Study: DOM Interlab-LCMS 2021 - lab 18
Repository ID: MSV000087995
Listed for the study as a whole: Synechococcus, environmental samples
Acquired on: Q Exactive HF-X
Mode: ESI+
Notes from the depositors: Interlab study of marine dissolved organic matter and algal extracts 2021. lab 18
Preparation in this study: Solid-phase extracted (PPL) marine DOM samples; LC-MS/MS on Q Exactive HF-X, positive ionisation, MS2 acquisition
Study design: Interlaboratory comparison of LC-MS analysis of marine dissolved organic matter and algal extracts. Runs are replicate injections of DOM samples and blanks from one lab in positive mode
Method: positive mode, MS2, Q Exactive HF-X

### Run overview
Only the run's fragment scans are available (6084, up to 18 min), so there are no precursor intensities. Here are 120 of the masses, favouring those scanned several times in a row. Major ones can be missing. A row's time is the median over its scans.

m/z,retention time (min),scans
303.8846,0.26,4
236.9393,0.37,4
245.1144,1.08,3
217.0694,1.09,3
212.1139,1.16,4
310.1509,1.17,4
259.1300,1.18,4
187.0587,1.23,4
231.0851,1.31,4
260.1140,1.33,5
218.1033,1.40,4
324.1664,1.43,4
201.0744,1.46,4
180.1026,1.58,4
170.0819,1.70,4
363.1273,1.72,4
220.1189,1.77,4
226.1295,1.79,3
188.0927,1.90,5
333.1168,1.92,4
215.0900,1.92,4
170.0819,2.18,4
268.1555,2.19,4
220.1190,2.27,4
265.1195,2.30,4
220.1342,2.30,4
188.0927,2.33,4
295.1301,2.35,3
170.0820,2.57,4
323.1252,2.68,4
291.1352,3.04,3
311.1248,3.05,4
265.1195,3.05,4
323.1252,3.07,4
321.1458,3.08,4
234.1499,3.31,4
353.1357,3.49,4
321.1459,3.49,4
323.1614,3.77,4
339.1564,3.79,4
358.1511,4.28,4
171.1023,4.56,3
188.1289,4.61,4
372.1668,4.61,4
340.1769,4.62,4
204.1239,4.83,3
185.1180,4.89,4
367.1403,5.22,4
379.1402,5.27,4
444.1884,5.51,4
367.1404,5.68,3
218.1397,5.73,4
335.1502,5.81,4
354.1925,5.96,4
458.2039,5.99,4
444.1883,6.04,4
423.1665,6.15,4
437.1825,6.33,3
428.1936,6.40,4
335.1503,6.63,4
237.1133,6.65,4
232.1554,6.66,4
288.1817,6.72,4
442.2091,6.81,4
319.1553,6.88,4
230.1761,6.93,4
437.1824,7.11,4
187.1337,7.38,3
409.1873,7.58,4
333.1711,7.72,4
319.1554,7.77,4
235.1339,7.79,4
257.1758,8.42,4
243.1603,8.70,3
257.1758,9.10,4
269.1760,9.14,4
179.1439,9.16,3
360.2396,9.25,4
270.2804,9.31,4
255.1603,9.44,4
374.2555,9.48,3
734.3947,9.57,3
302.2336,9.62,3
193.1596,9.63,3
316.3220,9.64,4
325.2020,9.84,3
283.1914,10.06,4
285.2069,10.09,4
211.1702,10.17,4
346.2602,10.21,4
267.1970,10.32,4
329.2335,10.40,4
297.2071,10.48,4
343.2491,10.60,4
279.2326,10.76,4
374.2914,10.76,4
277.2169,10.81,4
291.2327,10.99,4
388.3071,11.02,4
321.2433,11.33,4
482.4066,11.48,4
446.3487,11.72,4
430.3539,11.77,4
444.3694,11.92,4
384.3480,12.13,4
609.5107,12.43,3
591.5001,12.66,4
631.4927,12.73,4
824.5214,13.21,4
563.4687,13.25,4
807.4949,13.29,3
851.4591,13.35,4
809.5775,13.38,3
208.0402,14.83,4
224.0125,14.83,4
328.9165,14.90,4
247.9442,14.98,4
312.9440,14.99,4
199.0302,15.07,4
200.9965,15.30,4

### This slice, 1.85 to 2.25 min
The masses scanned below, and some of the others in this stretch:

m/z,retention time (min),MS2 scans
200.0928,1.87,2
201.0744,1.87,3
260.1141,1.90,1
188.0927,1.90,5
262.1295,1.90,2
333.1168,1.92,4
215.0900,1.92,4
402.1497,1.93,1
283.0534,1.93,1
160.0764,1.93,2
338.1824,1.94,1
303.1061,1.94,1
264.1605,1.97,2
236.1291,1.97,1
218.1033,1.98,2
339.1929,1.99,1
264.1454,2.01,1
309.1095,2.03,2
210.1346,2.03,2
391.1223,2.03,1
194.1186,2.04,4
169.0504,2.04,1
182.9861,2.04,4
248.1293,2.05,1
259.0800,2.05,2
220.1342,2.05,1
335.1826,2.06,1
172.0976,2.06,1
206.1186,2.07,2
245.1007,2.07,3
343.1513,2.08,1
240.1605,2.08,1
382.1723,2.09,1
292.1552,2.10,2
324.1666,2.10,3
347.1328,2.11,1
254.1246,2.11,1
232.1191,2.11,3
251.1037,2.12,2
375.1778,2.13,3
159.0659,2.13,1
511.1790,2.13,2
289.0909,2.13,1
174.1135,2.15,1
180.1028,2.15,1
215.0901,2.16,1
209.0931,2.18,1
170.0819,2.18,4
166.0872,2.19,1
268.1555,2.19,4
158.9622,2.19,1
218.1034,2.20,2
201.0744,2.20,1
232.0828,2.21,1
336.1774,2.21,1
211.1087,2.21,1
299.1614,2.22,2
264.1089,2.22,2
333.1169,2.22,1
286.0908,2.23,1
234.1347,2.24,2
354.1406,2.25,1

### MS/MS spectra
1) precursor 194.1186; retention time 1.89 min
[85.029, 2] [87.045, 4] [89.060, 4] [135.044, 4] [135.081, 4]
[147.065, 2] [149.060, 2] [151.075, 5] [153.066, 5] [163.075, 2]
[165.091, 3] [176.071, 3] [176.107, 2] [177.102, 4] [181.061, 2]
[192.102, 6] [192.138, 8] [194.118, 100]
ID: Ion C11H16NO2+, likely [M+H]+ of C11H15NO2; structure open.
Peaks: 85.029 C4H5O2+ | 87.045 C4H7O2+ | 135.044 C8H7O2+ loss of C3H9N | 135.081 C9H11O+ loss of C2H5NO | 149.060 C9H9O2+ loss of C2H7N | 151.075 C9H11O2+ loss of C2H5N | 163.075 C10H11O2+ loss of CH5N | 165.091 C10H13O2+ loss of CH3N | 176.107 C11H14NO+ loss of H2O | 194.118 precursor

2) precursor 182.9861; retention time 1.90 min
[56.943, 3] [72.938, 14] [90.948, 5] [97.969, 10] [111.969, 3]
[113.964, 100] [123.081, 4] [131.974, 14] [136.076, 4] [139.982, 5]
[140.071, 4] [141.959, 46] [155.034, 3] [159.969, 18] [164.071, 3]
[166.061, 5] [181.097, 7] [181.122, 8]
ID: Likely inorganic or metal-containing ion.

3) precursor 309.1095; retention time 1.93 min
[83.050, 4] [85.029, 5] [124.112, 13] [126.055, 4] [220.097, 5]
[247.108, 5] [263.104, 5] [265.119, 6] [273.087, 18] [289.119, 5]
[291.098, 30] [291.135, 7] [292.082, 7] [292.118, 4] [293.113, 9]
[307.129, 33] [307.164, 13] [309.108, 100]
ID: Tentative composition C14H17N2O6+.
Possible structures for C14H16N2O6 [M+H]+ (probability): Indicaxanthin, O=C([O-])C1=CC(=CC=[N+]2CCCC2C(=O)O)CC(C(=O)O)N1: 45% | COc1c2n(cc(C(=O)O)c1=O)CC1OCCC(C)N1C2=O: 3% | something else: 52%
Peaks: 83.050 C5H7O+ | 85.029 C4H5O2+ | 124.112 C8H14N+ | 126.055 C6H8NO2+ | 220.097 C12H14NO3+ loss of C2H3NO3 | 247.108 C13H15N2O3+ loss of CH2O3 | 263.104 C13H15N2O4+ loss of CH2O2 | 265.119 C13H17N2O4+ loss of CO2 | 273.087 C14H13N2O4+ loss of 2 H2O | 291.098 C14H15N2O5+ loss of H2O | 292.082 C14H14NO6+ loss of NH3 | 309.108 precursor

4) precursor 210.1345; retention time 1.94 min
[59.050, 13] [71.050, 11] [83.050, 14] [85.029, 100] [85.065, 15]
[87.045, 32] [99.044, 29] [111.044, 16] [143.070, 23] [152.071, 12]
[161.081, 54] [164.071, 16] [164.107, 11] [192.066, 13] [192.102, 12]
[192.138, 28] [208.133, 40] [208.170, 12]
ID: Ion C8H20NO5+, likely [M+NH4]+ of C8H16O5; structure open. Class: Organooxygen compounds.
Peaks: 59.050 C3H7O+ | 71.050 C4H7O+ | 83.050 C5H7O+ | 85.029 C4H5O2+ | 85.065 C5H9O+ | 87.045 C4H7O2+ | 99.044 C5H7O2+ | 111.044 C6H7O2+ | 143.070 C7H11O3+ | 161.081 C7H13O4+

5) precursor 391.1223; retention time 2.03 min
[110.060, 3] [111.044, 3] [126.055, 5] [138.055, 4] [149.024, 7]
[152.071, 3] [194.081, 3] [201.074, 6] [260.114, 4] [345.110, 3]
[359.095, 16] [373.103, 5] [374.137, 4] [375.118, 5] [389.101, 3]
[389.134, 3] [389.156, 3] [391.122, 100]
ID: Mass differences fit CH4O to 359.095. Small ions: 111.044 C6H7O2+, 110.060 C6H8NO+.

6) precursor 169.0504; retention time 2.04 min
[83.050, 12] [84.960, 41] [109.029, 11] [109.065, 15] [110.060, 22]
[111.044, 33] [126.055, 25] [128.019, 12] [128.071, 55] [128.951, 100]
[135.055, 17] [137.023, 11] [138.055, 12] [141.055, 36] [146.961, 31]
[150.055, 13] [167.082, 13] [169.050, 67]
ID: Ion C8H9O4+, likely [M+H]+ of C8H8O4; structure open.

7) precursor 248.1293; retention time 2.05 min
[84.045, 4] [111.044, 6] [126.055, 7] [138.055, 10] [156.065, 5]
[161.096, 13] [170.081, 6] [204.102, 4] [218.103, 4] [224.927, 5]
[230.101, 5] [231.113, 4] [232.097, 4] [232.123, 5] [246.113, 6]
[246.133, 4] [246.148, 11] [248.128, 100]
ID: Ion formula C14H18NO3+; adduct and structure open.
Peaks: 84.045 C4H6NO+ | 111.044 C6H7O2+ | 126.055 C6H8NO2+ | 138.055 C7H8NO2+ | 156.065 C7H10NO3+ loss of C7H8 | 161.096 C11H13O+ loss of C3H5NO2 | 170.081 C8H12NO3+ loss of C6H6 | 204.102 C12H14NO2+ loss of C2H4O | 232.097 C13H14NO3+ loss of CH4 | 248.128 precursor

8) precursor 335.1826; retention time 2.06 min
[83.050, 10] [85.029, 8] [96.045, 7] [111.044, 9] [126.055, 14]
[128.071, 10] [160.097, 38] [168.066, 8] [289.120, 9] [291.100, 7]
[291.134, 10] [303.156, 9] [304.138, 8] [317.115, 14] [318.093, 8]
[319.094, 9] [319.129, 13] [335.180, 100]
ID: Mass differences fit CH4O to 303.156. Small ions: 96.045 C5H6NO+, 85.029 C4H5O2+, 83.050 C5H7O+.

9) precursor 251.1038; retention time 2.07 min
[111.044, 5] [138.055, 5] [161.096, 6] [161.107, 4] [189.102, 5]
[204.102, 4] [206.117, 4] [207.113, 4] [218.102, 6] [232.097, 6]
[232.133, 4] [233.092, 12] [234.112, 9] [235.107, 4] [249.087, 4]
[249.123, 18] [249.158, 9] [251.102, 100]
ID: Tentative composition C12H15N2O4+. This spectrum alone may not be enough to confirm it.
Peaks: 111.044 C6H7O2+ | 138.055 C7H8NO2+ | 161.096 C11H13O+ loss of CH2N2O3 | 161.107 C10H13N2+ loss of C2H2O4 | 189.102 C11H13N2O+ loss of CH2O3 | 207.113 C11H15N2O2+ loss of CO2 | 233.092 C12H13N2O3+ loss of H2O | 251.102 precursor

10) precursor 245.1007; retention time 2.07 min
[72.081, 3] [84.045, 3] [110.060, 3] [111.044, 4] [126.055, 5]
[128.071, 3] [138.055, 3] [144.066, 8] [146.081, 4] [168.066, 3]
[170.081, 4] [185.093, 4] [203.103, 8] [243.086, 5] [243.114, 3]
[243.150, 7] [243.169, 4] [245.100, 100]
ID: Small ions: 84.045 C4H6NO+, 72.081 C4H10N+.

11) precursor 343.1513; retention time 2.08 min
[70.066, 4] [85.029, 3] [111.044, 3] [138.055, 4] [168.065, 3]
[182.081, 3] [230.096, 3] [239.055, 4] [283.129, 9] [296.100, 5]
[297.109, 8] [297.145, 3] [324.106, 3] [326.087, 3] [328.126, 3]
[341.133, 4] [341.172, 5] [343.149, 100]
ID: Tentative composition C15H23N2O7+.
Peaks: 70.066 C4H8N+ | 85.029 C4H5O2+ | 111.044 C6H7O2+ | 138.055 C7H8NO2+ | 168.065 C8H10NO3+ | 182.081 C9H12NO3+ | 239.055 C11H11O6+ | 283.129 C13H19N2O5+ loss of C2H4O2 | 297.109 C13H17N2O6+ loss of C2H6O | 297.145 C14H21N2O5+ loss of CH2O2 | 328.126 C14H20N2O7+• | 343.149 precursor

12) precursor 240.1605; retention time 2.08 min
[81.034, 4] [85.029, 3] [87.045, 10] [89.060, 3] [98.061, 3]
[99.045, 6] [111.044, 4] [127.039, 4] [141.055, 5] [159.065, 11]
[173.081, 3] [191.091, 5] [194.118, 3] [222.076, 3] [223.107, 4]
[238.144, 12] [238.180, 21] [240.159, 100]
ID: Tentative composition C13H22NO3+. This spectrum alone may not be enough to confirm it.

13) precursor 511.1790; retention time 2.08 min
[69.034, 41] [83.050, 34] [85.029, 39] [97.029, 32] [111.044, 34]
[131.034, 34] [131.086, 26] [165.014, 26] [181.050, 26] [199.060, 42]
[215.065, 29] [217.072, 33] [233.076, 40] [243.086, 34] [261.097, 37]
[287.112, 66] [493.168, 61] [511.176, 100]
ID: Mass differences fit H2O to 493.168. Small ions: 131.086 C10H11+, 111.044 C6H7O2+, 97.029 C5H5O2+, 85.029 C4H5O2+, 83.050 C5H7O+, 69.034 C4H5O+.

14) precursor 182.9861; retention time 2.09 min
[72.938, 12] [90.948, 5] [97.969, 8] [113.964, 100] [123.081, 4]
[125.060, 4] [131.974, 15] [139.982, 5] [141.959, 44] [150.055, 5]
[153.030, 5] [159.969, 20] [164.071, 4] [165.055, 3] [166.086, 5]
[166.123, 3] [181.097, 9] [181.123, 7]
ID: Likely inorganic or metal-containing ion.

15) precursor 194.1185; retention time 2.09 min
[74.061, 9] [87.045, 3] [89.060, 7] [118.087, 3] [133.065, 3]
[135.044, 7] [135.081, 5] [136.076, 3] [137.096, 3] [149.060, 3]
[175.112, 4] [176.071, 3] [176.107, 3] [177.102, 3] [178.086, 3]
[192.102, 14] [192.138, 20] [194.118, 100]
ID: Ion C11H16NO2+, likely [M+H]+ of C11H15NO2; structure open.
Peaks: 74.061 C3H8NO+ | 87.045 C4H7O2+ | 118.087 C5H12NO2+ loss of C6H4 | 133.065 C9H9O+ loss of C2H7NO | 135.044 C8H7O2+ loss of C3H9N | 135.081 C9H11O+ loss of C2H5NO | 136.076 C8H10NO+ loss of C3H6O | 137.096 C9H13O+ loss of C2H3NO | 149.060 C9H9O2+ loss of C2H7N | 176.107 C11H14NO+ loss of H2O | 178.086 C10H12NO2+ loss of CH4 | 194.118 precursor

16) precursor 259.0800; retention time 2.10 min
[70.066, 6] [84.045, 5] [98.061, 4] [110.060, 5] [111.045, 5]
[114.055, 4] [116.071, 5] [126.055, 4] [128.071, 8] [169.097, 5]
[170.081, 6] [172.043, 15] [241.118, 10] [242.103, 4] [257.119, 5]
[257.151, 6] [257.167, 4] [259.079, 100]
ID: Small ions: 116.071 C5H10NO2+, 114.055 C5H8NO2+, 111.045 C6H7O2+, 110.060 C6H8NO+, 98.061 C5H8NO+, 84.045 C4H6NO+, 70.066 C4H8N+.

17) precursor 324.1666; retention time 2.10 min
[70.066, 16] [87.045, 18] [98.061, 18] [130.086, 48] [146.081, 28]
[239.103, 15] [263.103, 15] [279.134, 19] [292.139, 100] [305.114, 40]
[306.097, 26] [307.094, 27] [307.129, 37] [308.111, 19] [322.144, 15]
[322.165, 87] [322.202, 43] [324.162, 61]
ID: Ion C13H26NO8+, likely [M+H]+ of C13H25NO8; structure open.

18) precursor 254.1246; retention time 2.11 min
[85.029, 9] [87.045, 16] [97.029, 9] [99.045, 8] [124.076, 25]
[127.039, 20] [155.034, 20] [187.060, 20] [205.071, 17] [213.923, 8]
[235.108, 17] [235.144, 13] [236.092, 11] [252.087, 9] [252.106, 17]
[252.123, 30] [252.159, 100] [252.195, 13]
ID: Tentative composition C9H20NO7+. This ion alone may not settle the call.

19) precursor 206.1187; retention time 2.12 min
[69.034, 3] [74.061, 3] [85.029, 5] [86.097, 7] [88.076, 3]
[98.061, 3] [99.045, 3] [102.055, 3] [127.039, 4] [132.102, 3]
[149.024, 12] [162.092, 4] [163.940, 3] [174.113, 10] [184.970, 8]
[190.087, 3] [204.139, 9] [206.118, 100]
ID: Tentative composition C12H16NO2+. This spectrum alone may not be enough to confirm it.
Peaks: 69.034 C4H5O+ | 74.061 C3H8NO+ | 85.029 C4H5O2+ | 86.097 C5H12N+ | 88.076 C4H10NO+ | 98.061 C5H8NO+ | 99.045 C5H7O2+ | 102.055 C4H8NO2+ | 162.092 C10H12NO+ loss of C2H4O | 190.087 C11H12NO2+ loss of CH4 | 206.118 precursor

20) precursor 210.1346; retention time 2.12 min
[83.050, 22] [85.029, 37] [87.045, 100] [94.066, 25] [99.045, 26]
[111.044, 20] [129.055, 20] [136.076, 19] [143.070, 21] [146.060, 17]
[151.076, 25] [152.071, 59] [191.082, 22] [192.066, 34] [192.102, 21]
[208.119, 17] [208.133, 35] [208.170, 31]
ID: Tentative composition C8H20NO5+.

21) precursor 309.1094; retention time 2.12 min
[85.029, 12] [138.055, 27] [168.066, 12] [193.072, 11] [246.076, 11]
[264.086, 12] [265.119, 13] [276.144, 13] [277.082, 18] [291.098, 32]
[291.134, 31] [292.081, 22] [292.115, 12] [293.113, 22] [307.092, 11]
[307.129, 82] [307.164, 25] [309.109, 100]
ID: Tentative composition C14H17N2O6+. This scan alone may not settle the call.
Possible structures for C14H16N2O6 [M+H]+ (probability): Indicaxanthin, O=C([O-])C1=CC(=CC=[N+]2CCCC2C(=O)O)CC(C(=O)O)N1: 32% | something else: 68%
Peaks: 85.029 C4H5O2+ | 138.055 C7H8NO2+ | 168.066 C8H10NO3+ | 193.072 C7H13O6+ | 246.076 C13H12NO4+ loss of CH5NO2 | 264.086 C13H14NO5+ loss of CH3NO | 265.119 C13H17N2O4+ loss of CO2 | 277.082 C13H13N2O5+ loss of CH4O | 291.098 C14H15N2O5+ loss of H2O | 292.081 C14H14NO6+ loss of NH3 | 309.109 precursor

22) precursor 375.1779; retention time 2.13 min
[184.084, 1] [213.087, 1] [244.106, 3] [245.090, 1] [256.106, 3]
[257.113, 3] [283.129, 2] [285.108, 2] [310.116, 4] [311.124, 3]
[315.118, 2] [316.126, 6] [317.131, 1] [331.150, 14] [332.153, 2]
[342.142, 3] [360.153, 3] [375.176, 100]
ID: Ion C16H27N2O8+, likely [M+H]+ of C16H26N2O8; structure open.
Peaks: 213.087 C9H13N2O4+ | 244.106 C10H16N2O5+• | 256.106 C11H16N2O5+• | 257.113 C11H17N2O5+ | 283.129 C13H19N2O5+ loss of C3H8O3 | 285.108 C12H17N2O6+ loss of C4H10O2 | 310.116 C14H18N2O6+• | 311.124 C14H19N2O6+ | 315.118 C13H19N2O7+ loss of C3H8O | 316.126 C13H20N2O7+• | 331.150 C14H23N2O7+ loss of C2H4O | 342.142 C15H22N2O7+• | 360.153 C15H24N2O8+• | 375.176 precursor

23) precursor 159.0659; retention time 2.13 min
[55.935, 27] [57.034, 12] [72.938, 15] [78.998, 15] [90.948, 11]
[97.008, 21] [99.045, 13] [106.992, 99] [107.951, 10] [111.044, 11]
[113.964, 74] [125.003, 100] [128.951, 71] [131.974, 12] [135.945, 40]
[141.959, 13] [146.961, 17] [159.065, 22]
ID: Tentative composition C7H11O4+. May be an in-source fragment. Much of the strong signal is not assigned to this ion.

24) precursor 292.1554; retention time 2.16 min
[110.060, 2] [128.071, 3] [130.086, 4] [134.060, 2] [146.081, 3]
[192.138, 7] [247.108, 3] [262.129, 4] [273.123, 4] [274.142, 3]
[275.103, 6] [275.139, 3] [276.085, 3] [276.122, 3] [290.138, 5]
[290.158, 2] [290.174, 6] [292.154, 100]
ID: Tentative composition C16H22NO4+.
Peaks: 110.060 C6H8NO+ | 128.071 C6H10NO2+ | 130.086 C6H12NO2+ | 134.060 C8H8NO+ | 146.081 C6H12NO3+ | 192.138 C12H18NO+ | 292.154 precursor

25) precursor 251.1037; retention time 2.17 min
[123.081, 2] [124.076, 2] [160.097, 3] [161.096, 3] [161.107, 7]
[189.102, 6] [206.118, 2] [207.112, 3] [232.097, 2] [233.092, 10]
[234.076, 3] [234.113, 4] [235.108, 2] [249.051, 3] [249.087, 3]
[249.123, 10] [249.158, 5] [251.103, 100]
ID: Tentative composition C12H15N2O4+. This spectrum alone may not be enough to confirm it.
Peaks: 123.081 C8H11O+ | 124.076 C7H10NO+ | 161.096 C11H13O+ loss of CH2N2O3 | 161.107 C10H13N2+ loss of C2H2O4 | 189.102 C11H13N2O+ loss of CH2O3 | 207.112 C11H15N2O2+ loss of CO2 | 233.092 C12H13N2O3+ loss of H2O | 234.076 C12H12NO4+ loss of NH3 | 251.103 precursor

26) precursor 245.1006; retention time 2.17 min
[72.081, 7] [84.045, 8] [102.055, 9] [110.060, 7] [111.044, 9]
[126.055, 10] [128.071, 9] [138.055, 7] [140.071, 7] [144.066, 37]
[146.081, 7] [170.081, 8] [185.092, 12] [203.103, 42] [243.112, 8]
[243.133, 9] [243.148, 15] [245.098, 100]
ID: Small ions: 111.044 C6H7O2+, 110.060 C6H8NO+, 102.055 C4H8NO2+, 84.045 C4H6NO+, 72.081 C4H10N+.

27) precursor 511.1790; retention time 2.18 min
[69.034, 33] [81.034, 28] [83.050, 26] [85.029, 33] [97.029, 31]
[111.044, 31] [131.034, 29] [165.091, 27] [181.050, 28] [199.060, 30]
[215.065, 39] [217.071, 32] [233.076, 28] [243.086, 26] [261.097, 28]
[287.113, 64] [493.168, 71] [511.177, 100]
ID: Formula candidates: C19H31N2O14+ 0.76. If C19H31N2O14+: assigned product ions: 493.168 C19H29N2O13+, 287.113 C13H19O7+, 261.097 C11H17O7+, 243.086 C11H15O6+, 233.076 C8H13N2O6+, 217.071 C9H13O6+, 199.060 C9H11O5+, 181.050 C9H9O4+, 165.091 C10H13O2+, 131.034 C5H7O4+, 111.044 C6H7O2+, 97.029 C5H5O2+, 85.029 C4H5O2+, 83.050 C5H7O+, 81.034 C5H5O+, 69.034 C4H5O+. Mass differences fit H2O to 493.168.

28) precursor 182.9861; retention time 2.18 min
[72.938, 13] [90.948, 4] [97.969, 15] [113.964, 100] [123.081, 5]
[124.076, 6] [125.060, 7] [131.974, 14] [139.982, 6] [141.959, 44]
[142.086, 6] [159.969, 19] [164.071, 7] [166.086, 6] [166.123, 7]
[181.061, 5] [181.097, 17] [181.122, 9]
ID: Likely inorganic or metal-containing ion.

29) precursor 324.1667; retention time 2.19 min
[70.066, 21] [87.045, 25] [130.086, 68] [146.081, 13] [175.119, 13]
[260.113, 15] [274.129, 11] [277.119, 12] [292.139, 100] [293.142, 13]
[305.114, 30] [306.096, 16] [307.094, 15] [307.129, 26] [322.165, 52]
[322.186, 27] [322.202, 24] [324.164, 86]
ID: Mass differences fit CH4O to 292.139. Small ions: 146.081 C6H12NO3+, 87.045 C4H7O2+, 70.066 C4H8N+.

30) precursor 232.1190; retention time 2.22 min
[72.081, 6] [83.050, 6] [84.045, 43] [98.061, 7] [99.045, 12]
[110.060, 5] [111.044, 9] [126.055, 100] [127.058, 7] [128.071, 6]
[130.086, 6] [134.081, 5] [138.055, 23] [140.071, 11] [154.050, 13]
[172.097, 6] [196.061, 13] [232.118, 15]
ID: Ion formula C10H18NO5+; adduct and structure open.
Peaks: 72.081 C4H10N+ | 83.050 C5H7O+ | 84.045 C4H6NO+ | 98.061 C5H8NO+ | 99.045 C5H7O2+ | 110.060 C6H8NO+ | 111.044 C6H7O2+ | 126.055 C6H8NO2+ | 128.071 C6H10NO2+ | 130.086 C6H12NO2+ | 134.081 C5H12NO3+ loss of C5H6O2 | 138.055 C7H8NO2+ | 140.071 C7H10NO2+ loss of C3H8O3 | 154.050 C7H8NO3+ | 172.097 C8H14NO3+ loss of C2H4O2 | 232.118 precursor

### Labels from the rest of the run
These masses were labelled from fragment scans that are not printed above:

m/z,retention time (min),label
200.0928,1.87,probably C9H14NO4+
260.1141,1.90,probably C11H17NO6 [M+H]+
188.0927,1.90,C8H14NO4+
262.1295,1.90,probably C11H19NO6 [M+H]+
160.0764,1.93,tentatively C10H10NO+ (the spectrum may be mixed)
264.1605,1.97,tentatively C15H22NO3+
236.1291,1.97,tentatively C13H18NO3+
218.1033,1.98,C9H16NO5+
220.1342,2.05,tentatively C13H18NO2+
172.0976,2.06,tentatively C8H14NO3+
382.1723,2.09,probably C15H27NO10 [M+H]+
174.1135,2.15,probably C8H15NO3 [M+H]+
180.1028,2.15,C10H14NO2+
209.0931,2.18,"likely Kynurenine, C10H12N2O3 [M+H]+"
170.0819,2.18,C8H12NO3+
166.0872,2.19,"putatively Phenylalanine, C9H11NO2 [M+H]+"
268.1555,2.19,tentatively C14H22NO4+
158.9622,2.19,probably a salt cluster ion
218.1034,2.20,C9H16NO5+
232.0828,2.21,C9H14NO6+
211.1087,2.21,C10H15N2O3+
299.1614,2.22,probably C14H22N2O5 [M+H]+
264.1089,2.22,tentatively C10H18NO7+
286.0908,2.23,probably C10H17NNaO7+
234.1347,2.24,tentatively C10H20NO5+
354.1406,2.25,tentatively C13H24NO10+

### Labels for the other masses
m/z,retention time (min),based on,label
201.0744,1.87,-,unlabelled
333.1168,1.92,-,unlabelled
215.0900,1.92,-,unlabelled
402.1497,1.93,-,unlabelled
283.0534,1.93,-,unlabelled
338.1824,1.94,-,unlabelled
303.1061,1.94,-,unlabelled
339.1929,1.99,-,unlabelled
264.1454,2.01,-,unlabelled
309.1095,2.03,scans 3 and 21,tentatively C14H17N2O6+
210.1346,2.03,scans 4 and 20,probably C8H16O5 [M+NH4]+
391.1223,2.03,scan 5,unlabelled
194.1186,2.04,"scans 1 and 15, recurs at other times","probably C11H15NO2 [M+H]+ (perhaps background, or a peak's tail)"
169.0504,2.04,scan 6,probably C8H8O4 [M+H]+
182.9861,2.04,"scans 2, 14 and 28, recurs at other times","probably an inorganic or metal-containing ion (perhaps background, or a peak's tail)"
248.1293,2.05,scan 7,C14H18NO3+
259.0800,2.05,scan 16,unlabelled
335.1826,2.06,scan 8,unlabelled
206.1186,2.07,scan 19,tentatively C12H16NO2+
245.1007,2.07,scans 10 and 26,unlabelled
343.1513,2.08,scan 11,tentatively C15H23N2O7+
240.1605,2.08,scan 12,tentatively C13H22NO3+
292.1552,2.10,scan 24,tentatively C16H22NO4+
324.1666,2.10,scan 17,probably C13H25NO8 [M+H]+
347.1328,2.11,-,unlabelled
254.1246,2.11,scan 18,tentatively C9H20NO7+
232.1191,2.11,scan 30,C10H18NO5+
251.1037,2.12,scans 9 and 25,tentatively C12H15N2O4+
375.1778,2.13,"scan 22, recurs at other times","probably C16H26N2O8 [M+H]+ (perhaps background, or a peak's tail)"
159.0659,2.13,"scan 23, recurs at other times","tentatively C7H11O4+ (the spectrum may be mixed) (perhaps background, or a peak's tail)"
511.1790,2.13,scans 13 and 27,unlabelled
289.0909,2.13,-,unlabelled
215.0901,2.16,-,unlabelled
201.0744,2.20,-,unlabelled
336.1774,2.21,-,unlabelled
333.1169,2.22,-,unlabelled